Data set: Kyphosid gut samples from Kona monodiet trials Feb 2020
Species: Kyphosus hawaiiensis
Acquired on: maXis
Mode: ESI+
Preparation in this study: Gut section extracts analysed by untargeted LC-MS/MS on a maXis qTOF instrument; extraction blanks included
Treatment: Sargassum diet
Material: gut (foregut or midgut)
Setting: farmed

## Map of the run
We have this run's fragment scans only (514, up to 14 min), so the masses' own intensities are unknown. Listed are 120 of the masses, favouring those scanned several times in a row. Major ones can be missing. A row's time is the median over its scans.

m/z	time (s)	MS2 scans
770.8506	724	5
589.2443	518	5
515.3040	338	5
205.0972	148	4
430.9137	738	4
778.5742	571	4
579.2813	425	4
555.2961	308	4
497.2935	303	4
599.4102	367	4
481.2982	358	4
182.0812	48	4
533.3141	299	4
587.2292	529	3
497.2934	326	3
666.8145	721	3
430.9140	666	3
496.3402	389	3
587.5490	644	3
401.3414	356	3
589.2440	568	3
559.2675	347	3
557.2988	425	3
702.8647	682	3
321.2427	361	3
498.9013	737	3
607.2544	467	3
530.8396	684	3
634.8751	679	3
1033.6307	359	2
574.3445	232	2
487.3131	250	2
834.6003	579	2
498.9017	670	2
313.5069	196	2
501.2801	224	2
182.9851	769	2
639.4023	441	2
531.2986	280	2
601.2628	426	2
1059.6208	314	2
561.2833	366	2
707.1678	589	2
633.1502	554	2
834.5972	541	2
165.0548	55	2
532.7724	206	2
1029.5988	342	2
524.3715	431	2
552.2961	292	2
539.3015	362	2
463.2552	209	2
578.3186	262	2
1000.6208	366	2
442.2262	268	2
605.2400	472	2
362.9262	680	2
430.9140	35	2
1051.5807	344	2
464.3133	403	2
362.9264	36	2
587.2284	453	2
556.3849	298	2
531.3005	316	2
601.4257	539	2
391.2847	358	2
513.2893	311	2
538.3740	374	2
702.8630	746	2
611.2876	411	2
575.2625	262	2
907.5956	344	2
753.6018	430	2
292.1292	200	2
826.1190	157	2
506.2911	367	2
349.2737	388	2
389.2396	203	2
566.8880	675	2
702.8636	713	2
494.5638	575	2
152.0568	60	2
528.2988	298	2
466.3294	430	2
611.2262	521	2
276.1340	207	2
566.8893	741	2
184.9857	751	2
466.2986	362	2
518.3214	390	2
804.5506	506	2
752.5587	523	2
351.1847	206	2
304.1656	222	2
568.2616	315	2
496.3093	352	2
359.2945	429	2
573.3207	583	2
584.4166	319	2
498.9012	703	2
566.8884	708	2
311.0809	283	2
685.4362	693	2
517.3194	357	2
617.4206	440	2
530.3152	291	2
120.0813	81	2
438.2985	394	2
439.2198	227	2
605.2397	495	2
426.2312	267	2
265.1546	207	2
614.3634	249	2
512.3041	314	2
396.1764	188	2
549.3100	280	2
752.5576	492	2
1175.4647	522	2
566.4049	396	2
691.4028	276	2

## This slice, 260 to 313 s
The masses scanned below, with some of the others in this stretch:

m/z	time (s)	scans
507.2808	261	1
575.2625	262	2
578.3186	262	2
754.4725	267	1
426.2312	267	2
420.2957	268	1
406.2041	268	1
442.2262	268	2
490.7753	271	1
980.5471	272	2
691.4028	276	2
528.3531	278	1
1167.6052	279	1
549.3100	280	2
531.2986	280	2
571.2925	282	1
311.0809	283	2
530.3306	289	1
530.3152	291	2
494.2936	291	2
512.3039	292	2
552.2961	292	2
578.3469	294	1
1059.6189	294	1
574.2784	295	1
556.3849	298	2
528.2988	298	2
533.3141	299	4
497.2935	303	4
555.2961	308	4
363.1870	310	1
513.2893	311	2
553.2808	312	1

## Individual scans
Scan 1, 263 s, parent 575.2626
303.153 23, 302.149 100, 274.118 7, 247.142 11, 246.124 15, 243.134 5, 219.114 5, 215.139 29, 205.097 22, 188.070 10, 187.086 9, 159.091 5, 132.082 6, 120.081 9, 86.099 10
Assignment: Ion formula C30H35N6O6+; adduct and structure open. Confidence 0.98. Likely class: Polypeptides.
Assigned peaks:
- 120.081 C8H10N+
- 159.091 C10H11N2+
- 187.086 C11H11N2O+
- 205.097 C11H13N2O2+
- 215.139 C10H19N2O3+
- 219.114 C12H15N2O2+
- 243.134 C11H19N2O4+
- 246.124 C13H16N3O2+
- 302.149 C14H18N6O2+•

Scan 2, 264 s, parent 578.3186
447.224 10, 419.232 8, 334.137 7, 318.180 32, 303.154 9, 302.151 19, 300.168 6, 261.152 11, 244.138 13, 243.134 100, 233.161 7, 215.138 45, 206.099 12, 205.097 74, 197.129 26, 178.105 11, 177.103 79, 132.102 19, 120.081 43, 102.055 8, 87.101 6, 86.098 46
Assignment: Ion C28H44N5O8+, likely [M+H]+ of C28H43N5O8; structure open. Confidence 0.91. Likely class: Polypeptides.
Assigned peaks:
- 102.055 C4H8NO2+
- 120.081 C8H10N+
- 132.102 C6H14NO2+
- 177.103 C10H13N2O+
- 197.129 C10H17N2O2+
- 205.097 C11H13N2O2+
- 233.161 C9H21N4O3+
- 243.134 C11H19N2O4+
- 261.152 C19H19N+•
- 302.151 C18H22O4+•
- 334.137 C11H20N5O7+
- 447.224 C22H31N4O6+ (C6H13NO2 lost)

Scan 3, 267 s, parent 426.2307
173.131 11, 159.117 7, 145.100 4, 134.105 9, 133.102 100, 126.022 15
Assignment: Low-mass fragments fit 159.117 C12H15+, 133.102 C10H13+.

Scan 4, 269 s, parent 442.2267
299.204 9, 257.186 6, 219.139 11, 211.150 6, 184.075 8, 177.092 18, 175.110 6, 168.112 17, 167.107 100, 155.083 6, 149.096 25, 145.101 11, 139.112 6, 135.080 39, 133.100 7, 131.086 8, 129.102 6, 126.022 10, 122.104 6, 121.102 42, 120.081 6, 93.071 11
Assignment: Low-mass fragments fit 167.107 C10H15O2+, 149.096 C10H13O+, 145.101 C11H13+, 135.080 C9H11O+, 131.086 C10H11+, 129.102 C6H13N2O+, 121.102 C9H13+, 120.081 C8H10N+.

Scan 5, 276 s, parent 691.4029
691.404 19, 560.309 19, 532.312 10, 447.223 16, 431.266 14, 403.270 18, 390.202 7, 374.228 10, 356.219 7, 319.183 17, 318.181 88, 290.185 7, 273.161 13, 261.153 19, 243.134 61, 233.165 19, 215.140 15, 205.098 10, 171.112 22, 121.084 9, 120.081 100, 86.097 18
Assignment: Tentatively CCC(C)C(N)C(=O)NCC(=O)NC(Cc1ccccc1)C(=O)NC(C(=O)NC(C(=O)NC(CCC(=O)O)C(=O)O)C(C)CC)C(C)CC or a related isomer (C34H54N6O9, [M+H]+). Confidence 0.52.
Assigned peaks:
- 86.097 C5H12N+
- 120.081 C8H10N+
- 171.112 C8H15N2O2+
- 205.098 C11H13N2O2+
- 215.140 C10H19N2O3+
- 233.165 C14H21N2O+
- 243.134 C11H19N2O4+
- 273.161 C16H21N2O2+
- 318.181 C17H24N3O3+
- 374.228 C17H32N3O6+
- 390.202 C20H28N3O5+
- 431.266 C23H35N4O4+
- 447.223 C22H31N4O6+
- 532.312 C24H44N4O9+•
- 560.309 C28H42N5O7+ (C6H13NO2 lost)
- 691.404 C34H55N6O9+ precursor

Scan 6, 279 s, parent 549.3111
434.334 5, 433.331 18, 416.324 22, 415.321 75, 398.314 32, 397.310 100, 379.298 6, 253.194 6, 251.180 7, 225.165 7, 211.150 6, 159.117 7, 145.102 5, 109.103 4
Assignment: Best ion formula, uncertain: C27H49O9S+. This ion alone may not settle the call.

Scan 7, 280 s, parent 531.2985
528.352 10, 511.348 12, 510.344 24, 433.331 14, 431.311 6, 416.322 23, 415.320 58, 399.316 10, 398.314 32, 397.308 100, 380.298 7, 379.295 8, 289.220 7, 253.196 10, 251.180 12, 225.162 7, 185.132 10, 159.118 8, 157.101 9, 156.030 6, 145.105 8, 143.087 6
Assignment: Ion formula C27H47O8S+; adduct and structure open. Some main peaks are unassigned, so the spectrum may be mixed.

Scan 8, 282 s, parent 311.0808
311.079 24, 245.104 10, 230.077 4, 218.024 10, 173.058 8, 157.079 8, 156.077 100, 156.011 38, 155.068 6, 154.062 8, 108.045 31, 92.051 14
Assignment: Likely Sulfadimethoxine, COc1cc(NS(=O)(=O)c2ccc(N)cc2)nc(OC)n1 (C12H14N4O4S, [M+H]+). Confidence 0.79. Likely class: Benzene and substituted derivatives.
Assigned peaks:
- 92.051 C6H6N+ (piece *c1ccc(N)cc1)
- 108.045 C6H6NO+
- 154.062 C6H8N3O2+ (piece *Nc1cc(OC)nc(OC)n1)
- 156.011 C6H6NO2S+ (piece *S(=O)(=O)c1ccc(N)cc1)
- 156.077 C6H10N3O2+ (piece *Nc1cc(OC)nc(OC)n1)
- 218.024 C6H8N3O4S+ (piece *S(=O)(=O)Nc1cc(OC)nc(OC)n1)
- 245.104 C12H13N4O2+ (H2O2S lost)
- 311.079 C12H15N4O4S+ precursor
Structure candidates for C12H14N4O4S [M+H]+, most likely first:
- Sulfadimethoxine, COc1cc(NS(=O)(=O)c2ccc(N)cc2)nc(OC)n1 79%
- sulphamoprine, COc1cc(OC)nc(NS(=O)(=O)c2ccc(N)cc2)n1 9%
- Sulfadoxine, COc1ncnc(NS(=O)(=O)c2ccc(N)cc2)c1OC 5%
- none of these 7%

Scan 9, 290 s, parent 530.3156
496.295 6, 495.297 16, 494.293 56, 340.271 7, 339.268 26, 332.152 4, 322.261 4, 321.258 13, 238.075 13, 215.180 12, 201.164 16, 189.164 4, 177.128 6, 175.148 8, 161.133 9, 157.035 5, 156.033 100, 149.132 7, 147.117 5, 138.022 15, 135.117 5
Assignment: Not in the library, but it fragments like a known compound (CC(CCC(=O)NC(CCS(=O)(=O)O)C(=O)O)C1CCC2C3C(O)CC4CC(O)CCC4(C)C3CCC12C) offset by -27.9949 = -CO. That gives C27H47NO7S ([M+H]+).
Assigned peaks:
- 135.117 C10H15+
- 138.022 C3H8NO3S+
- 147.117 C11H15+
- 149.132 C11H17+
- 156.033 C3H10NO4S+
- 161.133 C12H17+
- 175.148 C13H19+
- 177.128 C12H17O+
- 189.164 C14H21+
- 201.164 C15H21+
- 215.180 C16H23+
- 238.075 C8H16NO5S+
- 321.258 C24H33+
- 339.268 C24H35O+
- 494.293 C27H44NO5S+ (2 H2O lost)

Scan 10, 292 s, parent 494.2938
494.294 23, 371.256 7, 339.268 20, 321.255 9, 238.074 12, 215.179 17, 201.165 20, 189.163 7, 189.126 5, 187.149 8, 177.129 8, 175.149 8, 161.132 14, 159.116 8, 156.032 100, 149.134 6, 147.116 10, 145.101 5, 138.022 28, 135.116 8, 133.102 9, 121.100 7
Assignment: Appears at about the same time as scan 9, and the two masses fit one molecule, C27H47NO7S, as [M+H]+ there and [M+H-2H2O]+ here. So this ion is probably C27H44NO5S+.
Assigned peaks:
- 133.102 C10H13+
- 135.116 C10H15+
- 138.022 C3H8NO3S+
- 145.101 C11H13+
- 147.116 C11H15+
- 149.134 C11H17+
- 156.032 C3H10NO4S+
- 161.132 C12H17+
- 175.149 C13H19+
- 187.149 C14H19+
- 189.163 C14H21+
- 201.165 C15H21+
- 215.179 C16H23+
- 238.074 C8H16NO5S+
- 339.268 C24H35O+ (C3H9NO4S lost)
- 494.294 C27H44NO5S+ precursor
Structure candidates for C27H47NO7S [M+H-2H2O]+, most likely first:
- CC(CCC(=O)NC(CO)CS(=O)(=O)O)C1CCC2C3C(O)CC4CC(O)CCC4(C)C3CCC12C (in silico) 11%
- CC(CCC(=O)NCC(O)CS(=O)(=O)O)C1CCC2C3C(O)CC4CC(O)CCC4(C)C3CCC12C (in silico) 8%
- CC(CCC(=O)NC(CO)CS(=O)(=O)O)C1CCC2C3CCC4CC(O)CCC4(C)C3CC(O)C12C 4%
- none of these 77%

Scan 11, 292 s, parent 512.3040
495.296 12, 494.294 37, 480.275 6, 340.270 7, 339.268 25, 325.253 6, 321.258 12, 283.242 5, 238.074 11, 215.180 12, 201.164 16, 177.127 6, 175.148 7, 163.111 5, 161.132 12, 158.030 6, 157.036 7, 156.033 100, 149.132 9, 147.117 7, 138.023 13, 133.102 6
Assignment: Comes out with scan 9, and the two masses fit one molecule, C27H47NO7S, as [M+H]+ there and [M+H-H2O]+ here. So this ion is probably C27H46NO6S+.
Assigned peaks:
- 133.102 C10H13+
- 138.023 C3H8NO3S+
- 147.117 C11H15+
- 156.033 C3H10NO4S+
- 161.132 C12H17+
- 175.148 C13H19+
- 177.127 C12H17O+
- 201.164 C15H21+
- 215.180 C16H23+
- 238.074 C8H16NO5S+
- 321.258 C24H33+
- 339.268 C24H35O+
- 494.294 C27H44NO5S+ (H2O lost)

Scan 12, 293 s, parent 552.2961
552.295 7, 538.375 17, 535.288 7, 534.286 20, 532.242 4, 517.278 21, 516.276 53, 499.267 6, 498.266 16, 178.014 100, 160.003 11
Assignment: Elutes with scan 9, and the two masses fit one molecule, C27H47NO7S, as [M+H]+ there and [M+Na]+ here. That would make the ion C27H47NNaO7S+.
Assigned peaks:
- 534.286 C27H45NNaO6S+ (H2O lost)
- 552.295 C27H47NNaO7S+ precursor
Structure candidates for C27H47NO7S [M+Na]+, most likely first:
- CC(CCC(=O)NC(CO)CS(=O)(=O)O)C1CCC2C3CCC4CC(O)CCC4(C)C3CC(O)C12C 30%
- CC(CCC(=O)NC(CO)CS(=O)(=O)O)C1CCC2C3C(O)CC4CC(O)CCC4(C)C3CCC12C (in silico) 11%
- none of these 59%

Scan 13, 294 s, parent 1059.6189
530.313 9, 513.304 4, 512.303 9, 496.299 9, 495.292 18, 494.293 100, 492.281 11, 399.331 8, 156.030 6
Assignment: Best ion formula, uncertain: C54H95N2O14S2+. Confidence 0.75.
Assigned peaks:
- 399.331 C24H47O2S+
- 494.293 C27H44NO5S+
- 512.303 C31H46NOS2+
Structure candidates for C27H47NO7S [2M+H]+, most likely first:
- CC(CCC(=O)NC(CO)CS(=O)(=O)O)C1CCC2C3CCC4CC(O)CCC4(C)C3CC(O)C12C 11%
- CC(CCC(=O)NC(CO)CS(=O)(=O)O)C1CCC2C3C(O)CC4CC(O)CCC4(C)C3CCC12C (in silico) 10%
- CC(CCC(=O)N(C)CCS(=O)(=O)O)C1CCC2C3C(O)C(O)C4CC(O)CCC4(C)C3CCC12C 6%
- CC(CCC(=O)NCC(O)CS(=O)(=O)O)C1CCC2C3C(O)CC4CC(O)CCC4(C)C3CCC12C (in silico) 4%
- none of these 69%

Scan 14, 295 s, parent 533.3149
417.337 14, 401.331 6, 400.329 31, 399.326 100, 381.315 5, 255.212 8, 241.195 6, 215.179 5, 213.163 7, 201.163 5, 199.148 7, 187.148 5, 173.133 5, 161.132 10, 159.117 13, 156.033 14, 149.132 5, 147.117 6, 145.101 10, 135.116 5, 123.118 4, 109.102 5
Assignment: Ion formula C27H49O8S+; adduct and structure open.

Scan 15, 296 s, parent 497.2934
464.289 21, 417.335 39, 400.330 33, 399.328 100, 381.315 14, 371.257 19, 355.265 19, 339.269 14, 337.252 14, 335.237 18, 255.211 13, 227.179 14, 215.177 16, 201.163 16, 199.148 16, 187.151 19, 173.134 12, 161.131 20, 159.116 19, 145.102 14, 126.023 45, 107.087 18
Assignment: Ion formula C27H45O6S+; adduct and structure open.

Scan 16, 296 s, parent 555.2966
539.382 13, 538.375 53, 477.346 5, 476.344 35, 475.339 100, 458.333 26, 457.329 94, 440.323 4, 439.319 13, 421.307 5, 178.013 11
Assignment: Tentatively 5b-Cyprinol sulfate, CC(CCCC(CO)COS(=O)(=O)O)C1CCC2C3C(O)CC4CC(O)CCC4(C)C3CC(O)C12C or a related isomer (C27H48O8S, [M+Na]+). Confidence 0.51. Likely class: Steroids and steroid derivatives.
Assigned peaks:
- 457.329 C27H46NaO4+ (H2O4S lost)
- 475.339 C27H48NaO5+ (SO3 lost)

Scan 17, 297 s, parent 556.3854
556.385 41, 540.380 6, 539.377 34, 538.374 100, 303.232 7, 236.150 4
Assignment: Best ion formula, uncertain: C30H54NO8+. Confidence 0.69.
Assigned peaks:
- 236.150 C10H22NO5+
- 303.232 C20H31O2+
- 538.374 C30H52NO7+ (H2O lost)
- 556.385 C30H54NO8+ precursor

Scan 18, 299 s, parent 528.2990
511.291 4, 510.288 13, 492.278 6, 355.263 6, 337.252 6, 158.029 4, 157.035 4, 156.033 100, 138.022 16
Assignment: Ion C27H46NO7S+, likely [M+H]+ of C27H45NO7S; structure open. Confidence 0.96. Likely class: Steroids and steroid derivatives.
Assigned peaks:
- 138.022 C3H8NO3S+
- 156.033 C3H10NO4S+
- 158.029 C2H8NO7+
- 337.252 C24H33O+
- 355.263 C24H35O2+
- 492.278 C27H42NO5S+ (2 H2O lost)
- 510.288 C27H44NO6S+ (H2O lost)
Structure candidates for C27H45NO7S [M+H]+, most likely first:
- CC(CCC(=O)NC(CO)CS(=O)(=O)O)C1CCC2C3C(=O)CC4CC(O)CCC4(C)C3CCC12C (in silico) 20%
- none of these 80%

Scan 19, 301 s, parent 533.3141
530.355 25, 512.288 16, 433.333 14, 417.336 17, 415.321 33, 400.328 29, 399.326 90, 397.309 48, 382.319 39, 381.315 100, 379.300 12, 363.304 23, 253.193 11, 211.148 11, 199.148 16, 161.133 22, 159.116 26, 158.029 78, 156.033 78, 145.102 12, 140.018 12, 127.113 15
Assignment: Ion C27H49O8S+, likely [M+H]+ of C27H48O8S; structure open.

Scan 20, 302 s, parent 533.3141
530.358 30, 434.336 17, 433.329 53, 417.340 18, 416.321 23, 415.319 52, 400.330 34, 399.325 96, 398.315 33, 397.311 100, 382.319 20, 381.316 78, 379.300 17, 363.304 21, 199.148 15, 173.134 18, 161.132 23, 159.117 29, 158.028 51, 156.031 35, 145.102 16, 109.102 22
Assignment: Ion formula C27H49O8S+; adduct and structure open. A better scan would help confirm this.

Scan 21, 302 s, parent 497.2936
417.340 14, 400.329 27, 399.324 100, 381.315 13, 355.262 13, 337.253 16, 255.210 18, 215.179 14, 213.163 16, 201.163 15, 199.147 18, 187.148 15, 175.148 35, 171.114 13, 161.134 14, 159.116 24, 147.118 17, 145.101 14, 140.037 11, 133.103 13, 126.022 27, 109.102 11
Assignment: Ion formula C27H45O6S+; adduct and structure open.

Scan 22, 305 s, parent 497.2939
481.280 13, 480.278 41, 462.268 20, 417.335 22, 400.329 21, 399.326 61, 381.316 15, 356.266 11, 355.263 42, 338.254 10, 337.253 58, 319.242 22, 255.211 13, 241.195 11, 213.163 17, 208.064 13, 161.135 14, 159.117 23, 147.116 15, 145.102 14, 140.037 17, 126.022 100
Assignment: Ion formula C27H45O6S+; adduct and structure open.

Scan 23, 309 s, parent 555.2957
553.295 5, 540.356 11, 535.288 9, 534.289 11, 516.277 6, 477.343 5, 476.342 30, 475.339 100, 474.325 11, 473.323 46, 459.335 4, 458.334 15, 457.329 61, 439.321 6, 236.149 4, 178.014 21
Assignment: Tentatively CC(CCCC(C)(O)COS(=O)(=O)O)C1CCC2C3C(O)CC4CC(O)CCC4(C)C3CC(O)C12C or a related isomer (C27H48O8S, [M+Na]+). Confidence 0.69.
Assigned peaks:
- 439.321 C24H48NaO3S+ (C3O5 lost)
- 457.329 C27H46NaO4+ (H2O4S lost)
- 473.323 C27H46NaO5+ (H2O3S lost)
- 475.339 C27H48NaO5+ (SO3 lost)

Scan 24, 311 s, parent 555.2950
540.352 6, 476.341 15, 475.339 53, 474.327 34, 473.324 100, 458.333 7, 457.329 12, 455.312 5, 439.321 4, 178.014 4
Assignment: [M+Na]+ of C27H48O8S; probably CC(CCCC(C)(O)COS(=O)(=O)O)C1CCC2C3C(O)CC4CC(O)CCC4(C)C3CC(O)C12C or a near isomer. Confidence 0.70. Likely class: Steroids and steroid derivatives.
Assigned peaks:
- 457.329 C27H46NaO4+ (H2O4S lost)
- 473.324 C27H46NaO5+ (H2O3S lost)
- 475.339 C27H48NaO5+ (SO3 lost)

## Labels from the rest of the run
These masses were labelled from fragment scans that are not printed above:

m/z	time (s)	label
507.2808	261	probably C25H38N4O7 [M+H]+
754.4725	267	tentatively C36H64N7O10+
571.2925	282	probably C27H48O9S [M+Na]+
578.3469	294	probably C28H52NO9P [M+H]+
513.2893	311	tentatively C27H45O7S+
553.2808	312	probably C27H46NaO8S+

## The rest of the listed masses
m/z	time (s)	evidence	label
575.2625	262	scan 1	C30H35N6O6+
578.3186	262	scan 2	probably C28H43N5O8 [M+H]+
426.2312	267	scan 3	unknown
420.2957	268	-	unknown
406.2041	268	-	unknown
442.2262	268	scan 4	unknown
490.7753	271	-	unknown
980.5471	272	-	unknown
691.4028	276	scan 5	tentatively CCC(C)C(N)C(=O)NCC(=O)NC(Cc1ccccc1)C(=O)NC(C(=O)NC(C(=O)NC(CCC(=O)O)C(=O)O)C(C)CC)C(C)CC or an isomer, C34H54N6O9 [M+H]+
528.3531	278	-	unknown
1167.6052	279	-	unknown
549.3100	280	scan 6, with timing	probably [M+H]+ of the molecule that gives 571.2925 (C27H48O9S)
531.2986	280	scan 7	probably C27H47O8S+ (the spectrum may be mixed)
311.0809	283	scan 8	likely Sulfadimethoxine, C12H14N4O4S [M+H]+, often an added standard
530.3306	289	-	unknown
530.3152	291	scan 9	probably C27H47NO7S [M+H]+
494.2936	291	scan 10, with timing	probably [M+H-2H2O]+ of the molecule that gives 530.3152 (C27H47NO7S)
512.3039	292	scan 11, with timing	probably [M+H-H2O]+ of the molecule that gives 530.3152 (C27H47NO7S)
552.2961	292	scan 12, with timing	probably [M+Na]+ of the molecule that gives 530.3152 (C27H47NO7S)
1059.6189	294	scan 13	tentatively C54H95N2O14S2+
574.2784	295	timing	probably [M+2Na-H]+ of the molecule that gives 530.3152 (C27H47NO7S)
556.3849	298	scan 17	tentatively C30H54NO8+
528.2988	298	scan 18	probably C27H45NO7S [M+H]+
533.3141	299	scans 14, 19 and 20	probably C27H48O8S [M+H]+
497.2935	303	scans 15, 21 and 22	probably C27H45O6S+
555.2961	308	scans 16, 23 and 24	likely CC(CCCC(C)(O)COS(=O)(=O)O)C1CCC2C3C(O)CC4CC(O)CCC4(C)C3CC(O)C12C or an isomer, C27H48O8S [M+Na]+
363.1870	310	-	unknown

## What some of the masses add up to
- At 282 s, 2 masses probably come from one molecule, C27H48O9S: 571.2925 [M+Na]+ and 549.3100 [M+H]+.
- At 291 s, 5 masses probably come from one molecule, C27H47NO7S: 530.3152 [M+H]+, 552.2961 [M+Na]+, 512.3039 [M+H-H2O]+, 494.2936 [M+H-2H2O]+ and 574.2784 [M+2Na-H]+.